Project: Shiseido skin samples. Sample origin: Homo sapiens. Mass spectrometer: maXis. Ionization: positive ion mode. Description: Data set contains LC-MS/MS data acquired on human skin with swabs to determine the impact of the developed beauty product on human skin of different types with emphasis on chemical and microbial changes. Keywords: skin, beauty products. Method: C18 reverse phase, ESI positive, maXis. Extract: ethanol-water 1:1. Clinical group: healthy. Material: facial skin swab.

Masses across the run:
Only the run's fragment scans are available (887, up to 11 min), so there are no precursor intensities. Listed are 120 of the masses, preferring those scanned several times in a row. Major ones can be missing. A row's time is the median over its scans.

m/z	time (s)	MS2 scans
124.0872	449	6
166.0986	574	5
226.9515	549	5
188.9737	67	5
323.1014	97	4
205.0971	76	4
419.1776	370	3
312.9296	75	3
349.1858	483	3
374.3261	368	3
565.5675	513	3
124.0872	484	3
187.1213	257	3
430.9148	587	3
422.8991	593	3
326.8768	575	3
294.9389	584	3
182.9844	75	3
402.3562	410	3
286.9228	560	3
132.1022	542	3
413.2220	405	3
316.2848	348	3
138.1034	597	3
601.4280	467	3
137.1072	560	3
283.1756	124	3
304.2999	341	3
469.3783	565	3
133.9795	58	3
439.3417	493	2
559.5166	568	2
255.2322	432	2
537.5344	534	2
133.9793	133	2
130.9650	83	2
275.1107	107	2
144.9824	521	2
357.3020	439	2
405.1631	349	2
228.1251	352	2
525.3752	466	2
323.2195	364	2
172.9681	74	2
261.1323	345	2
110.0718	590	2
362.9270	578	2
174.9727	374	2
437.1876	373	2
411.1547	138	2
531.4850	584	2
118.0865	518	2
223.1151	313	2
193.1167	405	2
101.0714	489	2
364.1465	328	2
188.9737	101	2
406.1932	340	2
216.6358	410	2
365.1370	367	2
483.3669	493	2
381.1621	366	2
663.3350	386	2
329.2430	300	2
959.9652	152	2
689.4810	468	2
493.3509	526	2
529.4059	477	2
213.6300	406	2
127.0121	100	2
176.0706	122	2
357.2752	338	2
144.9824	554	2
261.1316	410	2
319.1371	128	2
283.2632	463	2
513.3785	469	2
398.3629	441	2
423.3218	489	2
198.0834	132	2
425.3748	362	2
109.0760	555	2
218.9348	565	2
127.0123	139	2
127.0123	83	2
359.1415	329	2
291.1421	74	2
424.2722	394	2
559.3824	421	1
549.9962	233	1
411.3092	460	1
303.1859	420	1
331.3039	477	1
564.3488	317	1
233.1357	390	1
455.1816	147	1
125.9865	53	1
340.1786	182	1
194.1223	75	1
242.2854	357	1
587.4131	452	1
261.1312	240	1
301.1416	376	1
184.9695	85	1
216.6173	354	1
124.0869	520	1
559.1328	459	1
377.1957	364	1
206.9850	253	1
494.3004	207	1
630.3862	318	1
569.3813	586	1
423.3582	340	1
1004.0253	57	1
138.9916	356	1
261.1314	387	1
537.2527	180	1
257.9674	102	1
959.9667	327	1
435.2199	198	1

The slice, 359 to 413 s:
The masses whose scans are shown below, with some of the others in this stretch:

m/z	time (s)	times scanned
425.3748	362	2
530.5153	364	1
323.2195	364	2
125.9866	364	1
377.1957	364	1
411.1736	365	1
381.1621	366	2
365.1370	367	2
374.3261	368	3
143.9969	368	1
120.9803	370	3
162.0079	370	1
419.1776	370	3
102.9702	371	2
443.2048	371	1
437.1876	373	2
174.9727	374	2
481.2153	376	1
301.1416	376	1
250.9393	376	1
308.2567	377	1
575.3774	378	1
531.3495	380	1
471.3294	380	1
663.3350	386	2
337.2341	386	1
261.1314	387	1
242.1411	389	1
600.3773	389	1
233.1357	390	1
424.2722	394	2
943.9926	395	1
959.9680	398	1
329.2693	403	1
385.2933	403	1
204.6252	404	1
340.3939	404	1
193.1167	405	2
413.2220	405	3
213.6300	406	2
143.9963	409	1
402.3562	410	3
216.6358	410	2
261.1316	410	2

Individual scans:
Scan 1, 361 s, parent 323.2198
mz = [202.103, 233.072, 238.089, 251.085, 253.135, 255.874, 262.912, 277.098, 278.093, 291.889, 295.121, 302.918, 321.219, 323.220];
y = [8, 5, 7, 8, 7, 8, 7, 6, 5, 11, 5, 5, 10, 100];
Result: Ion formula C17H32NaO4+; adduct and structure open. Another ion of the same compound would help confirm this.

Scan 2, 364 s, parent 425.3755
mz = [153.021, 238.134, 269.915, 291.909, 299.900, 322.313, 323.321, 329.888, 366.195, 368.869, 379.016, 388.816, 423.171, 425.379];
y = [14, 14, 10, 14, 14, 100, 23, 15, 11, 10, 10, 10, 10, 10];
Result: Tentatively CCCCCCCCC=CCCCCCCCC(=O)NCCC[N+](C)(C)CC(=O)[O-] or a related isomer (C25H48N2O3, [M+H]+). This scan alone may not settle the call. Estimated probability 0.57.
Peak formulas, by exact mass: m/z 425.379 precursor | m/z 322.313 C21H40NO+

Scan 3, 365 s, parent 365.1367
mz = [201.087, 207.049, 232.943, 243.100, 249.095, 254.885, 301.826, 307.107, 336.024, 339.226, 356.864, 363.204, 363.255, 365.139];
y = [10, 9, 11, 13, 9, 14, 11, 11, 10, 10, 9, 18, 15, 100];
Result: Ion formula C20H22NaO5+; adduct and structure open. Another ion of the same compound would help confirm this.

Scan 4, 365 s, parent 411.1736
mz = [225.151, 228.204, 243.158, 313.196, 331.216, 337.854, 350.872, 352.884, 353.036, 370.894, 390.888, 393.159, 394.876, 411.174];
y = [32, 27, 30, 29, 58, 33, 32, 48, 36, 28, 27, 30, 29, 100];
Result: Precursor loses SO3 to 331.216, H3PO4 to 313.196.

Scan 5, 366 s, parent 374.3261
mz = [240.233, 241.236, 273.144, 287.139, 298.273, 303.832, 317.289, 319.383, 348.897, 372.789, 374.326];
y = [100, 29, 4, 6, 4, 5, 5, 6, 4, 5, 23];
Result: Tentative formulas, best first: C21H44NO4+ 0.11.

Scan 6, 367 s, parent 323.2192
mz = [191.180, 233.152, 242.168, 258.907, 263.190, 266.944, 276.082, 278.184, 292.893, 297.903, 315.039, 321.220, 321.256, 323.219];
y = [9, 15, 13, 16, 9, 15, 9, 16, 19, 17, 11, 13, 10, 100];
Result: Ion formula probably C17H32NaO4+. Another ion of the same compound would help confirm this.

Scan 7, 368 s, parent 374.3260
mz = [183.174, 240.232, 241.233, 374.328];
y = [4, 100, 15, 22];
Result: Tentative formulas, best first: C21H44NO4+ 0.12.

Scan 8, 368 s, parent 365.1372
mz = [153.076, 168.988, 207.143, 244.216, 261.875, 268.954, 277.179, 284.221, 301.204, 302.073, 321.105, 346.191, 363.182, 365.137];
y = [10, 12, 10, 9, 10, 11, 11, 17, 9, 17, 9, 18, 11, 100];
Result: Ion formula C20H22NaO5+; adduct and structure open. Another ion of the same compound would help confirm this.

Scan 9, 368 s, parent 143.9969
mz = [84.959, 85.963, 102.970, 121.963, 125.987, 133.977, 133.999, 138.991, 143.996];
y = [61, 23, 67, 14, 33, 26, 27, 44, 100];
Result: Likely inorganic or metal-containing ion. Estimated probability 0.80.

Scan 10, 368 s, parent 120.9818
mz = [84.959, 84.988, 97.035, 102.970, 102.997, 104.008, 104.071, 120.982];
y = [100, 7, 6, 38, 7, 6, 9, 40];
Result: Likely inorganic or metal-containing ion. This scan alone may not settle the call. Estimated probability 0.73.

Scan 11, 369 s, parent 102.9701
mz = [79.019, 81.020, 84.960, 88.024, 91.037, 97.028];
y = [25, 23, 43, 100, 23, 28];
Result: Likely inorganic or metal-containing ion. This scan alone may not settle the call. Estimated probability 0.71.

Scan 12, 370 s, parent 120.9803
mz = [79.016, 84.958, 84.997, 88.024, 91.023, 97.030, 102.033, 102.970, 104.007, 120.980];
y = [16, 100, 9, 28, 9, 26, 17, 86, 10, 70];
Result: Likely inorganic or metal-containing ion. This scan alone may not settle the call. Estimated probability 0.68.

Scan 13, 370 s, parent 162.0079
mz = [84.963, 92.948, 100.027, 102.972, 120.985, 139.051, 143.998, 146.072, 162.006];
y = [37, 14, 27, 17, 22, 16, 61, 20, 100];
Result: Likely inorganic or metal-containing ion. Estimated probability 0.80.

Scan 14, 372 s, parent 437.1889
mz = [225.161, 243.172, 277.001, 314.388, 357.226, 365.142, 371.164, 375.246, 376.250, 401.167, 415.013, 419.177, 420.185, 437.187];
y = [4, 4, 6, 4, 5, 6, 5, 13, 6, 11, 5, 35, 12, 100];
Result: Precursor loses H2O to 419.177, 2 H2O to 401.167.

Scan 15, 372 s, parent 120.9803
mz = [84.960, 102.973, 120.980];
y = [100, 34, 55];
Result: Likely inorganic or metal-containing ion. This scan alone may not settle the call. Estimated probability 0.78.

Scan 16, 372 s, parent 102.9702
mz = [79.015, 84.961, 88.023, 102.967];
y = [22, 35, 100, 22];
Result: Likely inorganic or metal-containing ion. This scan alone may not settle the call. Estimated probability 0.78.

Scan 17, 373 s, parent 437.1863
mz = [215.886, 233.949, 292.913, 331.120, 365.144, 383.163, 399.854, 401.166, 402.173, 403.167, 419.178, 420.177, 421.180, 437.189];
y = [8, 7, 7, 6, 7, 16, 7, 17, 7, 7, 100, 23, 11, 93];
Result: Precursor loses H2O to 419.178, 2 H2O to 401.166.

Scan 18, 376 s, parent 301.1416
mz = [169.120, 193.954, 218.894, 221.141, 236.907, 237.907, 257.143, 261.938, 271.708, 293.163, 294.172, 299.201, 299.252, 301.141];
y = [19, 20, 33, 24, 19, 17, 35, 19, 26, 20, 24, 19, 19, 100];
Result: Ion formula probably C16H22NaO4+. Another ion of the same compound would help confirm this. Much of the strong signal is not assigned to this ion.

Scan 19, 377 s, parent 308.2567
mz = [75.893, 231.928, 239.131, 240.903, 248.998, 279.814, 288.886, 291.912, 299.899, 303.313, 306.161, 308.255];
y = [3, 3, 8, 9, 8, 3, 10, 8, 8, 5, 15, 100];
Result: Ion formula probably C17H35NNaO2+. Another ion of the same compound would help confirm this.

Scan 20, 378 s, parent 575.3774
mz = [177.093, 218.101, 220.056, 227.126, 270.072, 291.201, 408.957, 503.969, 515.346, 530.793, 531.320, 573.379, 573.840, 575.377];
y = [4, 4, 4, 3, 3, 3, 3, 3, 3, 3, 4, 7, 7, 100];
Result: Ion formula probably C28H56NaO10+. Another ion of the same compound would help confirm this.

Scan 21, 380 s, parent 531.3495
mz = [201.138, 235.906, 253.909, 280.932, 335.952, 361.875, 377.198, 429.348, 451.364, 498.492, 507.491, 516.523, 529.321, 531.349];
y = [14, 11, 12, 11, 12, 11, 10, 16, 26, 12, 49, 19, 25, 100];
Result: Ion formula C26H52NaO9+; adduct and structure open. Another ion of the same compound would help confirm this. Much of the strong signal is not assigned to this ion.

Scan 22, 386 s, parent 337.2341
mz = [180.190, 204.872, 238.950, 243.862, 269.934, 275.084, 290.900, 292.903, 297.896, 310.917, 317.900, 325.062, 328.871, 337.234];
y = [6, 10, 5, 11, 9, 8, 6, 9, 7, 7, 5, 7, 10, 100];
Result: Ion formula probably C20H33O4+. This scan alone may not settle the call.

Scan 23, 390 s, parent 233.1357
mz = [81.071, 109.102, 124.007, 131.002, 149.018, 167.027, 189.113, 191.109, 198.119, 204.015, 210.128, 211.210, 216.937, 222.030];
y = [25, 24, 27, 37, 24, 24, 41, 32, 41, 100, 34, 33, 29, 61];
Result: No annotation.

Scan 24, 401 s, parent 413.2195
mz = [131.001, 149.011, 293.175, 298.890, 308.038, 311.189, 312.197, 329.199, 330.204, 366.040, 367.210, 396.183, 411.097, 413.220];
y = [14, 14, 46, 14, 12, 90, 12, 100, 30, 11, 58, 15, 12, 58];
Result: Tentative formulas, best first: C22H29N4O4+ 0.21.

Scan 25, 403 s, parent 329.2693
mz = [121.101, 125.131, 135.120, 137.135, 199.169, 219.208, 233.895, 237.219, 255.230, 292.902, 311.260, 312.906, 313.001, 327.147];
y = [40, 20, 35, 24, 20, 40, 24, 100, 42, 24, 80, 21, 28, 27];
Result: Ion C19H37O4+, likely [M+H]+ of C19H36O4; structure open.

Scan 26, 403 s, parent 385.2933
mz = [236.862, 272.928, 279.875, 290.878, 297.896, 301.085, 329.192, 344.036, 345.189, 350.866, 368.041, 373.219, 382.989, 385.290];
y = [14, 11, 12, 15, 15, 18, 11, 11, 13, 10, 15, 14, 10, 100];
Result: Ion formula C20H42NaO5+; adduct and structure open. Another ion of the same compound would help confirm this.

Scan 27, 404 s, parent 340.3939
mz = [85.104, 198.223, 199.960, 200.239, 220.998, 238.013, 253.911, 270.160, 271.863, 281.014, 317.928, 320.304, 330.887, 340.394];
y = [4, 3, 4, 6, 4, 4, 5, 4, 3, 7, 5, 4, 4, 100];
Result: Ion formula probably C23H50N+. This scan alone may not settle the call.

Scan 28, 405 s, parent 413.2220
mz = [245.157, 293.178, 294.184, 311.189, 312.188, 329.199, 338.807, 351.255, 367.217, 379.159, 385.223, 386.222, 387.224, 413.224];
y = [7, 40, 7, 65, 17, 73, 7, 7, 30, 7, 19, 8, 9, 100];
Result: Precursor loses CH2O2 to 367.217. Tentative formulas, best first: C19H33N4O4S+ 0.12.

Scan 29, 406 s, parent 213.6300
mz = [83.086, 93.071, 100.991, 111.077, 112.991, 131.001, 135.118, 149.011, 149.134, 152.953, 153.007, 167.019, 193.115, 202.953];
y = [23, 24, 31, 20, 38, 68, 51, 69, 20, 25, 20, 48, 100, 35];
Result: Unassigned.

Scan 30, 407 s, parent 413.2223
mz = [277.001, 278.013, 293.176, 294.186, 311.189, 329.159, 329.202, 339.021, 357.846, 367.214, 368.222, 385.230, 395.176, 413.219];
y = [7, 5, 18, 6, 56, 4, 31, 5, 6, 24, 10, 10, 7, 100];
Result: Precursor loses CO to 385.230, CH2O2 to 367.214.

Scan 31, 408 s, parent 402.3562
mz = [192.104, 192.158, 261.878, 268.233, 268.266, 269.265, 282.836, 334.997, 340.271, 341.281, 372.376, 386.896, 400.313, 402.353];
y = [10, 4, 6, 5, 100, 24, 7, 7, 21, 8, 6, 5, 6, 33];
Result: Ion formula probably C23H48NO4+. This scan alone may not settle the call. Estimated probability 0.78.
Peak formulas, by exact mass: m/z 268.266 C17H34NO+ | m/z 192.158 C9H22NO3+

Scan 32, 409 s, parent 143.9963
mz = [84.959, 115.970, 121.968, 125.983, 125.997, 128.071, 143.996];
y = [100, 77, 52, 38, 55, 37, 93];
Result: Likely inorganic or metal-containing ion. This scan alone may not settle the call. Estimated probability 0.68.

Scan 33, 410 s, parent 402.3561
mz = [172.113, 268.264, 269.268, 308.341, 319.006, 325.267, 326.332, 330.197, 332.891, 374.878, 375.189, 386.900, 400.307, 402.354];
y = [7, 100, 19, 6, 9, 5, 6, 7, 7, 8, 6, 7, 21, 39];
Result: Ion formula probably C23H48NO4+. This scan alone may not settle the call. Estimated probability 0.80.
Peak formulas, by exact mass: m/z 402.354 precursor | m/z 268.264 C17H34NO+

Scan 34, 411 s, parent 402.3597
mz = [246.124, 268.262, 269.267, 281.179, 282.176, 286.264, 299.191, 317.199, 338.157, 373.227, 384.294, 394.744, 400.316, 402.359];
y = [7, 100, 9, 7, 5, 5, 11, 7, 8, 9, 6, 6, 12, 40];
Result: A weak lead: Cer 23:0;O3, C23H47NO4, [M+H]+. This scan alone may not settle the call. Estimated probability 0.66.
Peak formulas, by exact mass: m/z 402.359 precursor | m/z 268.262 C17H34NO+

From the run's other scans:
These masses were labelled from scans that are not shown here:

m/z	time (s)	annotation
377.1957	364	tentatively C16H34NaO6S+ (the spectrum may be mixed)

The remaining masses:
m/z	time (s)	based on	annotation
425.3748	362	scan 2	tentatively CCCCCCCCC=CCCCCCCCC(=O)NCCC[N+](C)(C)CC(=O)[O-] or an isomer, C25H48N2O3 [M+H]+, usually a lab contaminant
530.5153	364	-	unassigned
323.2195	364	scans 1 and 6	probably C17H32NaO4+
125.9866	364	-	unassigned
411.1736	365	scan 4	unassigned
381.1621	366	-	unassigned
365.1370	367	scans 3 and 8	probably C20H22NaO5+
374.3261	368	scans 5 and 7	unassigned
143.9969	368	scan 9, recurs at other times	probably an inorganic or metal-containing ion (perhaps background, or a peak's tail)
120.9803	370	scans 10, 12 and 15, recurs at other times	probably an inorganic or metal-containing ion (perhaps background, or a peak's tail)
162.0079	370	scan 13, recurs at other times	probably an inorganic or metal-containing ion (perhaps background, or a peak's tail)
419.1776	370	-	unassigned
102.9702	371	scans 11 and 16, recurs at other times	probably an inorganic or metal-containing ion (perhaps background, or a peak's tail)
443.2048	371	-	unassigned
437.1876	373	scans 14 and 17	unassigned
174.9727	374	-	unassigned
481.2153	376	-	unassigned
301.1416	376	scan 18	tentatively C16H22NaO4+ (the spectrum may be mixed)
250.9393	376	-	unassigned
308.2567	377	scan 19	tentatively C17H35NNaO2+
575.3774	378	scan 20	tentatively C28H56NaO10+
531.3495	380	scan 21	probably C26H52NaO9+ (the spectrum may be mixed)
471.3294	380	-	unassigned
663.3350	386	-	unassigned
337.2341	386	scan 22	tentatively C20H33O4+
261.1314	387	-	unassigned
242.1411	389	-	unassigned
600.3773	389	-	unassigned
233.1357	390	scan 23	unassigned
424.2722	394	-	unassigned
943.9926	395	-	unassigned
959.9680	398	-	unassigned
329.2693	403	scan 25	probably C19H36O4 [M+H]+
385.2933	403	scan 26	probably C20H42NaO5+
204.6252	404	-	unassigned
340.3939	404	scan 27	tentatively C23H50N+
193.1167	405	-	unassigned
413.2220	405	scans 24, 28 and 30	unassigned
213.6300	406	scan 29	unassigned
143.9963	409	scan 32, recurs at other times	probably an inorganic or metal-containing ion (perhaps background, or a peak's tail)
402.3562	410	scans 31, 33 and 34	tentatively Cer 23:0;O3, C23H47NO4 [M+H]+
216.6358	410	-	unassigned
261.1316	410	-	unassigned